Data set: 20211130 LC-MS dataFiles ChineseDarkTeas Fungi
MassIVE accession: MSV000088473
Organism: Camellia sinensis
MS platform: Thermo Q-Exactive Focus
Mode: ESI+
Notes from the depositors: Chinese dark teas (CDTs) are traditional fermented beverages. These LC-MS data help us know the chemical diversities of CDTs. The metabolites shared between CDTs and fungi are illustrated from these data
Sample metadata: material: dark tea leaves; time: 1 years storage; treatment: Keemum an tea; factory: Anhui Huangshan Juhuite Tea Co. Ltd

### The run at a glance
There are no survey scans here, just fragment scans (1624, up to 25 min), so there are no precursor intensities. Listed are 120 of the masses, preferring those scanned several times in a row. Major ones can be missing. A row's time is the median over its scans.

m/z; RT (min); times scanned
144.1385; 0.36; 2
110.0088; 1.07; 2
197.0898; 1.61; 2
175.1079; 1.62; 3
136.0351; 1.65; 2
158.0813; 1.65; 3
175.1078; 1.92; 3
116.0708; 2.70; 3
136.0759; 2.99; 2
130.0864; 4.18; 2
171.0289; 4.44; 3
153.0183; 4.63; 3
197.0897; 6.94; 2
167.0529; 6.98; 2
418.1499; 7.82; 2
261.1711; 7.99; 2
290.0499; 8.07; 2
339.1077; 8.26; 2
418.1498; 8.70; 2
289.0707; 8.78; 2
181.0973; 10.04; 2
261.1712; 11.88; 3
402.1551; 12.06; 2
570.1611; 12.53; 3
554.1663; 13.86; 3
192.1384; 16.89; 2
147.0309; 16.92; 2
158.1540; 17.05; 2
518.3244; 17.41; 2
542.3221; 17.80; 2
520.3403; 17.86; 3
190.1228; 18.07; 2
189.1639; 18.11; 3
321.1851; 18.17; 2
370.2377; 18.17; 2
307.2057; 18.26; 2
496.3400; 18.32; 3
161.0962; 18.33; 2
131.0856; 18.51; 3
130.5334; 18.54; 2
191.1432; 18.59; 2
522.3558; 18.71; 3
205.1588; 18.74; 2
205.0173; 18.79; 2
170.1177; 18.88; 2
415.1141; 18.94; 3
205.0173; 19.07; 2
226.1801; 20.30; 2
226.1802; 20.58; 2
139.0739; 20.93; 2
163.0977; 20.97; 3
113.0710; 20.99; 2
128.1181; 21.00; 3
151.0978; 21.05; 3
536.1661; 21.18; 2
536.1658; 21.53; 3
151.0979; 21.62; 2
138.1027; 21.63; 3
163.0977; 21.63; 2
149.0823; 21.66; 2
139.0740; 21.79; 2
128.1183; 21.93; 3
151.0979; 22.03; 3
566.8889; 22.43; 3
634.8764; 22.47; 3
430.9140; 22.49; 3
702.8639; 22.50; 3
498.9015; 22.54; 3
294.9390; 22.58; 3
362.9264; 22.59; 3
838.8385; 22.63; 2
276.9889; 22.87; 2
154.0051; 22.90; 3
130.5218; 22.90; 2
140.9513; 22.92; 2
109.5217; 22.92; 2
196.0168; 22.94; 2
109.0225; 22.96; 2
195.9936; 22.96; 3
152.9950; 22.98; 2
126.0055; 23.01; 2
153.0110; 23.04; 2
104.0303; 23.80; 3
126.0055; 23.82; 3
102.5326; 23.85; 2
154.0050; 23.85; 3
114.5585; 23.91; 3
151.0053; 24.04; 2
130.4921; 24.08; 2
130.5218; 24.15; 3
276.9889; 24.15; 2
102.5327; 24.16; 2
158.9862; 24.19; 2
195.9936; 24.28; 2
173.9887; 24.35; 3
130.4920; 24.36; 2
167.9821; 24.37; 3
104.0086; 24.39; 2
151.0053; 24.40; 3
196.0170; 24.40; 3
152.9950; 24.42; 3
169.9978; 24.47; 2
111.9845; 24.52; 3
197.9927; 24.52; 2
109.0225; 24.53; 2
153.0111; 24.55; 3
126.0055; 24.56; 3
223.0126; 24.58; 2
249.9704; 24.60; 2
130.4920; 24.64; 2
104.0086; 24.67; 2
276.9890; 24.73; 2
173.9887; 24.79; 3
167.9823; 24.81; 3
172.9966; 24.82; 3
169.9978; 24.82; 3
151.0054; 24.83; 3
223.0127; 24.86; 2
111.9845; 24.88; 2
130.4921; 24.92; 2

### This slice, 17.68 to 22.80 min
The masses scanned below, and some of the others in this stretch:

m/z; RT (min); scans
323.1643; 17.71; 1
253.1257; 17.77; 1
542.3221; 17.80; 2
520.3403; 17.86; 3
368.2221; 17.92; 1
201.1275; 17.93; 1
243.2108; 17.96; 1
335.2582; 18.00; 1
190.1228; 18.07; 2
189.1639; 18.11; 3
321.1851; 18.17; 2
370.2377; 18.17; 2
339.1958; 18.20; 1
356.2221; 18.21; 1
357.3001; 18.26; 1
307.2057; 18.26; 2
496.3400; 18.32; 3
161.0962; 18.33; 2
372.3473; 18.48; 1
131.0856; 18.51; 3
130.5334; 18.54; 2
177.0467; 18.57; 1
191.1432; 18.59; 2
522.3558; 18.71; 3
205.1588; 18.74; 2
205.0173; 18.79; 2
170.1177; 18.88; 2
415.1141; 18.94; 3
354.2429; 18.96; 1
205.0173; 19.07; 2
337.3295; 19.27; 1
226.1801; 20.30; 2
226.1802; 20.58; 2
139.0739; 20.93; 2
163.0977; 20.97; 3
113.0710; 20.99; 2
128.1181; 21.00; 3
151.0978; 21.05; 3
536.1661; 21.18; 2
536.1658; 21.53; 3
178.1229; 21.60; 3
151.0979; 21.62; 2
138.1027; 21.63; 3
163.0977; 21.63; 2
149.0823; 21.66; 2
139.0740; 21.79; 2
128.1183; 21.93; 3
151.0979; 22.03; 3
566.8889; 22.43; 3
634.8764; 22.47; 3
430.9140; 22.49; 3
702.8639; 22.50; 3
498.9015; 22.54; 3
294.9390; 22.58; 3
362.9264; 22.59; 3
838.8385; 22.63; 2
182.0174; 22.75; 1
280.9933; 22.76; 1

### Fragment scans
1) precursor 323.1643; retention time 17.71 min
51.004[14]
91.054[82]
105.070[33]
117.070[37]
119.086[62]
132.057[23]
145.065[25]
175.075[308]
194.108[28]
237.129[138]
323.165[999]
Composition C21H23O3+; not identified further.
Fragment ions:
323.165 precursor
237.129 C17H17O+ loss of C4H6O2
175.075 C11H11O2+
145.065 C10H9O+
119.086 C9H11+
117.070 C9H9+
105.070 C8H9+
91.054 C7H7+

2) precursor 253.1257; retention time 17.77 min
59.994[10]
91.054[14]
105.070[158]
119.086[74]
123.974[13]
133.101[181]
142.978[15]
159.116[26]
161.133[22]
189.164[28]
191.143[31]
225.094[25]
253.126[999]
Composition C14H21O2S+; not identified further.
Fragment ions:
253.126 precursor
225.094 C12H17O2S+ loss of C2H4
191.143 C13H19O+ loss of CH2OS
189.164 C14H21+ loss of O2S
161.133 C12H17+ loss of C2H4O2S
159.116 C12H15+ loss of C2H6O2S
133.101 C10H13+
119.086 C9H11+
105.070 C8H9+
91.054 C7H7+

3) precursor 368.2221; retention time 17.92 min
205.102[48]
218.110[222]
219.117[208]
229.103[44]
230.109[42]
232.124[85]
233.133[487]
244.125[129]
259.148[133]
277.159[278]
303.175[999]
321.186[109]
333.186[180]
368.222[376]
Best ion formula, uncertain: C23H30NO3+.
Fragment ions:
368.222 precursor
333.186 C23H25O2+ loss of H2O + NH3
321.186 C22H25O2+ loss of CH5NO
303.175 C22H23O+
277.159 C20H21O+ loss of C3H9NO2
259.148 C20H19+
233.133 C18H17+
219.117 C17H15+
218.110 C17H14+•
205.102 C16H13+

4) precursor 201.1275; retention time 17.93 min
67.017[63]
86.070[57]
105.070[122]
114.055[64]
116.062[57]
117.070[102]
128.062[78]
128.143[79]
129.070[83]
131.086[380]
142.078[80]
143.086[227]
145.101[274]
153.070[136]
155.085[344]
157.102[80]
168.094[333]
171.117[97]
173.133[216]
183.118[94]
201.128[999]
Composition C14H17O+; not identified further.
Fragment ions:
201.128 precursor
183.118 C14H15+ loss of H2O
173.133 C13H17+ loss of CO
171.117 C13H15+ loss of CH2O
168.094 C13H12+•
157.102 C12H13+ loss of C2H4O
155.085 C12H11+ loss of C2H6O
153.070 C12H9+
145.101 C11H13+ loss of C3H4O
143.086 C11H11+ loss of C3H6O
142.078 C11H10+•
131.086 C10H11+ loss of C4H6O
129.070 C10H9+ loss of C4H8O
128.062 C10H8+•
117.070 C9H9+ loss of C5H8O
116.062 C9H8+•
105.070 C8H9+ loss of C6H8O

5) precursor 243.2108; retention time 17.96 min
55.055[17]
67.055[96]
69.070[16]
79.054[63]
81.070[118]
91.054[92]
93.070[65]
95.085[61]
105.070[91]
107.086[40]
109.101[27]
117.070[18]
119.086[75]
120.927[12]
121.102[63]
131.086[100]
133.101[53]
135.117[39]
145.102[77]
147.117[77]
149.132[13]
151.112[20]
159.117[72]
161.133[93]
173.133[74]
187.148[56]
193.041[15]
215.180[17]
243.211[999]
Composition C18H27+; not identified further.
Fragment ions:
243.211 precursor
215.180 C16H23+ loss of C2H4
187.148 C14H19+ loss of C4H8
173.133 C13H17+ loss of C5H10
161.133 C12H17+ loss of C6H10
159.117 C12H15+ loss of C6H12
149.132 C11H17+ loss of C7H10
147.117 C11H15+ loss of C7H12
145.102 C11H13+ loss of C7H14
135.117 C10H15+
133.101 C10H13+
131.086 C10H11+
121.102 C9H13+
119.086 C9H11+
117.070 C9H9+
109.101 C8H13+
107.086 C8H11+
105.070 C8H9+
95.085 C7H11+
93.070 C7H9+
91.054 C7H7+
81.070 C6H9+
79.054 C6H7+
69.070 C5H9+
67.055 C5H7+
55.055 C4H7+

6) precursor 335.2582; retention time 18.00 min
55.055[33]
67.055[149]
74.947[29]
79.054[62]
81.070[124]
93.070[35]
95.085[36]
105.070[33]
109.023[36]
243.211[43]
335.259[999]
Composition C21H35O3+; not identified further.
Fragment ions:
335.259 precursor
243.211 C18H27+ loss of C3H8O3
105.070 C8H9+
95.085 C7H11+
93.070 C7H9+
81.070 C6H9+
79.054 C6H7+
67.055 C5H7+
55.055 C4H7+

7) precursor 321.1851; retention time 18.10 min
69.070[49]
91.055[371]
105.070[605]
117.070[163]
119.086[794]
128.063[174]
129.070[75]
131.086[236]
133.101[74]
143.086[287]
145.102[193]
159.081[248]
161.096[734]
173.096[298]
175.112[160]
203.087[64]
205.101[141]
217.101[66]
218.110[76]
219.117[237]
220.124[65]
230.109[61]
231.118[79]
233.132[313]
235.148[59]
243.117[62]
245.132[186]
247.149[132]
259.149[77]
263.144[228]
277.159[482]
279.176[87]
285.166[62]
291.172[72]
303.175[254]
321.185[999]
Composition C22H25O2+; not identified further.
Fragment ions:
321.185 precursor
303.175 C22H23O+ loss of H2O
277.159 C20H21O+ loss of C2H4O
263.144 C19H19O+ loss of C3H6O
259.149 C20H19+ loss of C2H6O2
247.149 C19H19+ loss of C3H6O2
245.132 C19H17+ loss of C3H8O2
243.117 C19H15+
233.132 C18H17+ loss of C4H8O2
231.118 C18H15+ loss of C4H10O2
219.117 C17H15+
217.101 C17H13+
205.101 C16H13+
203.087 C16H11+
175.112 C12H15O+
173.096 C12H13O+
161.096 C11H13O+
159.081 C11H11O+
145.102 C11H13+
143.086 C11H11+
133.101 C10H13+
131.086 C10H11+
129.070 C10H9+
128.063 C10H8+•
119.086 C9H11+
117.070 C9H9+
105.070 C8H9+
91.055 C7H7+
69.070 C5H9+

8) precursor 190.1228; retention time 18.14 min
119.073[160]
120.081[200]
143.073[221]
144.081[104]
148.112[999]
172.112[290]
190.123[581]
C12H16NO+; most likely C12H15NO as [M+H]+. No structure assigned.
Fragment ions:
190.123 precursor
172.112 C12H14N+ loss of H2O
148.112 C10H14N+ loss of C2H2O
144.081 C10H10N+ loss of C2H6O
143.073 C10H9N+•
120.081 C8H10N+ loss of C4H6O
119.073 C8H9N+•

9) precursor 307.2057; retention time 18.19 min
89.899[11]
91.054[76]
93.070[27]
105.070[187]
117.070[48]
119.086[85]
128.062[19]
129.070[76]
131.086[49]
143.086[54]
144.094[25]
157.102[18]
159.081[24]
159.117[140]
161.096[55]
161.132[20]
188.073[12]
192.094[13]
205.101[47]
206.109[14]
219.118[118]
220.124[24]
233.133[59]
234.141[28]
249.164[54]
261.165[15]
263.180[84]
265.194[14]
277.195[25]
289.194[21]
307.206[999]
Composition C22H27O+; not identified further.
Fragment ions:
307.206 precursor
277.195 C21H25+ loss of CH2O
263.180 C20H23+ loss of C2H4O
261.165 C20H21+ loss of C2H6O
249.164 C19H21+ loss of C3H6O
234.141 C18H18+•
233.133 C18H17+ loss of C4H10O
220.124 C17H16+•
219.118 C17H15+ loss of C5H12O
205.101 C16H13+
161.132 C12H17+
161.096 C11H13O+
159.117 C12H15+
159.081 C11H11O+
157.102 C12H13+
144.094 C11H12+•
143.086 C11H11+
131.086 C10H11+
129.070 C10H9+
119.086 C9H11+
117.070 C9H9+
105.070 C8H9+
93.070 C7H9+
91.054 C7H7+

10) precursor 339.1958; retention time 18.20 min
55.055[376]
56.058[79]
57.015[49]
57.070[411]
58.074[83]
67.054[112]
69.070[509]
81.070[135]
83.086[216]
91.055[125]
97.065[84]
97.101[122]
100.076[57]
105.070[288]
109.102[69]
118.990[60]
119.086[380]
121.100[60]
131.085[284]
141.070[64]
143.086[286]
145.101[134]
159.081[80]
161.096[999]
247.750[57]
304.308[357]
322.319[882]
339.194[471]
Composition C22H27O3+; not identified further. Another ion of the same compound would help confirm this.
Fragment ions:
339.194 precursor
161.096 C11H13O+
159.081 C11H11O+
145.101 C11H13+
143.086 C11H11+
141.070 C11H9+
131.085 C10H11+
121.100 C9H13+
119.086 C9H11+
109.102 C8H13+
105.070 C8H9+
97.101 C7H13+
97.065 C6H9O+
91.055 C7H7+
83.086 C6H11+
81.070 C6H9+
69.070 C5H9+
67.054 C5H7+
57.070 C4H9+
55.055 C4H7+

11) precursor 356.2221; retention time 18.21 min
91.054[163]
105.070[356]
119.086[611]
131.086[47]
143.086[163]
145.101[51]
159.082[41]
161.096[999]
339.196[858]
Composition C22H30NO3+; not identified further.
Fragment ions:
339.196 C22H27O3+ loss of NH3
161.096 C11H13O+
159.082 C11H11O+
145.101 C11H13+
143.086 C11H11+
131.086 C10H11+
119.086 C9H11+
105.070 C8H9+
91.054 C7H7+

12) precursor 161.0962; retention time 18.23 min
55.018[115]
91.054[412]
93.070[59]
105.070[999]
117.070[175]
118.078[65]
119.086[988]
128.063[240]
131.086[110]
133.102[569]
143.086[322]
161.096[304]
Composition C11H13O+; not identified further.
Fragment ions:
161.096 precursor
143.086 C11H11+ loss of H2O
133.102 C10H13+ loss of CO
131.086 C10H11+ loss of CH2O
128.063 C10H8+•
119.086 C9H11+ loss of C2H2O
117.070 C9H9+ loss of C2H4O
105.070 C8H9+ loss of C3H4O
93.070 C7H9+ loss of C4H4O
91.054 C7H7+ loss of C4H6O
55.018 C3H3O+

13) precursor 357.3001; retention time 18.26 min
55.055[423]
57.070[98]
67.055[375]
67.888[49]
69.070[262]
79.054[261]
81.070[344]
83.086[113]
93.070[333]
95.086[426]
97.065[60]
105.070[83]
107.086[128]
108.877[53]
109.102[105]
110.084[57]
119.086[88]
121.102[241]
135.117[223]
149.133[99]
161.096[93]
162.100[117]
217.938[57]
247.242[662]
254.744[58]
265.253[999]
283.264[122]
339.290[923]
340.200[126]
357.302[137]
C21H40O4, [M+H]+: MG 18:1 or an isomer (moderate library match).
Fragment ions:
357.302 precursor
339.290 C21H39O3+ loss of H2O
283.264 C18H35O2+ loss of C3H6O2
265.253 C18H33O+ loss of C3H8O3
247.242 C18H31+
149.133 C11H17+
135.117 C10H15+
121.102 C9H13+
109.102 C8H13+
107.086 C8H11+
97.065 C6H9O+
95.086 C7H11+
93.070 C7H9+
83.086 C6H11+
81.070 C6H9+
79.054 C6H7+
69.070 C5H9+
67.055 C5H7+
57.070 C4H9+
55.055 C4H7+

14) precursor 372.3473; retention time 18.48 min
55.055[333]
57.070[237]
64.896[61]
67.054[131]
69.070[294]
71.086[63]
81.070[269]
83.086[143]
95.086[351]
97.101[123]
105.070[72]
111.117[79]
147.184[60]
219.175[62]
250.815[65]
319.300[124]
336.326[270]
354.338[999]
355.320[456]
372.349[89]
C22H46NO3+; most likely C22H45NO3 as [M+H]+. No structure assigned.
Fragment ions:
372.349 precursor
354.338 C22H44NO2+ loss of H2O
336.326 C22H42NO+ loss of 2 H2O
319.300 C22H39O+ loss of 2 H2O + NH3
111.117 C8H15+
105.070 C8H9+
97.101 C7H13+
95.086 C7H11+
83.086 C6H11+
81.070 C6H9+
71.086 C5H11+
69.070 C5H9+
67.054 C5H7+
57.070 C4H9+
55.055 C4H7+

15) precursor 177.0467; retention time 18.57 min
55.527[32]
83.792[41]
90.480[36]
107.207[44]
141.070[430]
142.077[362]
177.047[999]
Composition C11H10Cl+; not identified further.
Fragment ions:
177.047 precursor
142.077 C11H10+•
141.070 C11H9+ loss of HCl
Chance of each structure for C11H9Cl [M+H]+:
2-(chloromethylidene)-1H-naphthalene, ClC=C1C=Cc2ccccc2C1, p=0.16
1-chloro-3-methylazulene, Cc1cc(Cl)c2cccccc1-2, p=0.07
something else, p=0.77

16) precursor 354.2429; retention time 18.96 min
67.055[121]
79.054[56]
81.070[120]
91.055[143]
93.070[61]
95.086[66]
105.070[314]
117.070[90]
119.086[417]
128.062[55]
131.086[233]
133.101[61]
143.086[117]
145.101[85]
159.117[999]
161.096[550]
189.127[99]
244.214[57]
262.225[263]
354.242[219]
C23H32NO2+; most likely C23H28O2 as [M+NH4]+. No structure assigned.
Fragment ions:
354.242 precursor
189.127 C13H17O+
161.096 C11H13O+
159.117 C12H15+
145.101 C11H13+
143.086 C11H11+
133.101 C10H13+
131.086 C10H11+
119.086 C9H11+
117.070 C9H9+
105.070 C8H9+
95.086 C7H11+
93.070 C7H9+
91.055 C7H7+
81.070 C6H9+
79.054 C6H7+
67.055 C5H7+

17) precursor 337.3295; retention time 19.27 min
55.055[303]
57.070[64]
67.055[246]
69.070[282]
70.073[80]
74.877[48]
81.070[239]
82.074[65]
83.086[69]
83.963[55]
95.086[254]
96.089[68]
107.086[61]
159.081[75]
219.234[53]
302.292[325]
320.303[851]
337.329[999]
Composition C22H42NO+; not identified further. The selected precursor is its M+1 isotope peak.

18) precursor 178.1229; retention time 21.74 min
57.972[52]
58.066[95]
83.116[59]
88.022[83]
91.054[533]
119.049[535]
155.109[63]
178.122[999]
Tentatively trimethyl(phenacyl)azanium, C[N+](C)(C)CC(=O)c1ccccc1 (C11H16NO, [M]+).
Fragment ions:
178.122 precursor
119.049 C8H7O+ loss of C3H9N
91.054 C7H7+ loss of C4H9NO
58.066 C3H8N+
Chance of each structure for C11H16NO [M]+:
trimethyl(phenacyl)azanium, C[N+](C)(C)CC(=O)c1ccccc1, p=0.50
something else, p=0.50

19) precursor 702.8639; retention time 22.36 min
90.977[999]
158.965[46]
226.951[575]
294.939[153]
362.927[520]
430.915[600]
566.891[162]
Likely salt cluster ion.

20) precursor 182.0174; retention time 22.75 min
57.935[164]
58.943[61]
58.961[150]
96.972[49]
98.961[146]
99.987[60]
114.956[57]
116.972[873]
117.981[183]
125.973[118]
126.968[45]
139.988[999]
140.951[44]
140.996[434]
Likely inorganic or metal-containing ion.

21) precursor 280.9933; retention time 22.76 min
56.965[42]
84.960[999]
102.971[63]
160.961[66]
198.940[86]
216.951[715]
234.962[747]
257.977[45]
Likely inorganic or metal-containing ion.

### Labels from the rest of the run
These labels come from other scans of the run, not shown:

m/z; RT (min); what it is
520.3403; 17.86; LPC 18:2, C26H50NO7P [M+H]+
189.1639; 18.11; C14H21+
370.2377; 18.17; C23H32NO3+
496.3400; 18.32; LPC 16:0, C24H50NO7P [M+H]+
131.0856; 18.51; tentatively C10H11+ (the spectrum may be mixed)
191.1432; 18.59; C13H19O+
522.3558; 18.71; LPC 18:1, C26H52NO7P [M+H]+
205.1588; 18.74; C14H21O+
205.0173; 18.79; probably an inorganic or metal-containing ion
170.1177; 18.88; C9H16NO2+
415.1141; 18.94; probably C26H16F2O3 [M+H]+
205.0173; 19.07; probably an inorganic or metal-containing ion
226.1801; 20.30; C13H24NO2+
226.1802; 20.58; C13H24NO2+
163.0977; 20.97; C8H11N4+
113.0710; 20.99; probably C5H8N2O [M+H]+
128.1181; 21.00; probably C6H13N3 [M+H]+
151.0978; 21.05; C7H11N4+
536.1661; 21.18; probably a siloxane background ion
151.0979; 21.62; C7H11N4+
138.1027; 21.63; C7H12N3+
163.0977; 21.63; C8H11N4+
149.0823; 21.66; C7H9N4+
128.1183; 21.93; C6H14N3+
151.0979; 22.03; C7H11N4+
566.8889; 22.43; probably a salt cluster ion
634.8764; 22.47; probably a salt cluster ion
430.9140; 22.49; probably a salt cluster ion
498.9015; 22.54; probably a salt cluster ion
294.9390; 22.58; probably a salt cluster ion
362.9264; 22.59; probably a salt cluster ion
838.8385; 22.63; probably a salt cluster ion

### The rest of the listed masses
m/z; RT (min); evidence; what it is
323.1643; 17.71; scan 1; C21H23O3+
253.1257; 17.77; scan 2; C14H21O2S+
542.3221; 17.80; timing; probably [M+Na]+ of the molecule that gives 520.3403 (LPC 18:2)
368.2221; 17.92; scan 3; tentatively C23H30NO3+
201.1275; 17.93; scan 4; C14H17O+
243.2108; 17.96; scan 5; C18H27+
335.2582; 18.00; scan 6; C21H35O3+
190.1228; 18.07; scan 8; probably C12H15NO [M+H]+
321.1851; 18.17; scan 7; C22H25O2+
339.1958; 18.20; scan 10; probably C22H27O3+
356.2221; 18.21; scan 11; C22H30NO3+
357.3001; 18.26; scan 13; tentatively MG 18:1 or an isomer, C21H40O4 [M+H]+
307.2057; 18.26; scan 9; C22H27O+
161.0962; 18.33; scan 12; C11H13O+
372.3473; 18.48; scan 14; probably C22H45NO3 [M+H]+
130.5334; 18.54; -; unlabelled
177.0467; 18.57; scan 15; C11H10Cl+
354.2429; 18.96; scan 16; probably C23H28O2 [M+NH4]+
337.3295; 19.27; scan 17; perhaps an isotope peak of C22H42NO+
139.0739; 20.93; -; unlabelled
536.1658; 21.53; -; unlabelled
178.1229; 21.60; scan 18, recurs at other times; tentatively trimethyl(phenacyl)azanium, C11H16NO [M]+ (perhaps background, or a peak's tail)
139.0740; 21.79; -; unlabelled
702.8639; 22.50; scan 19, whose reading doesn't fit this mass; unlabelled
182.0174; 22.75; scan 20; probably an inorganic or metal-containing ion
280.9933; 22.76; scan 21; probably an inorganic or metal-containing ion

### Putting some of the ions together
- At 17.86 min, 2 masses probably come from one molecule, LPC 18:2 (C26H50NO7P): 520.3403 [M+H]+ and 542.3221 [M+Na]+.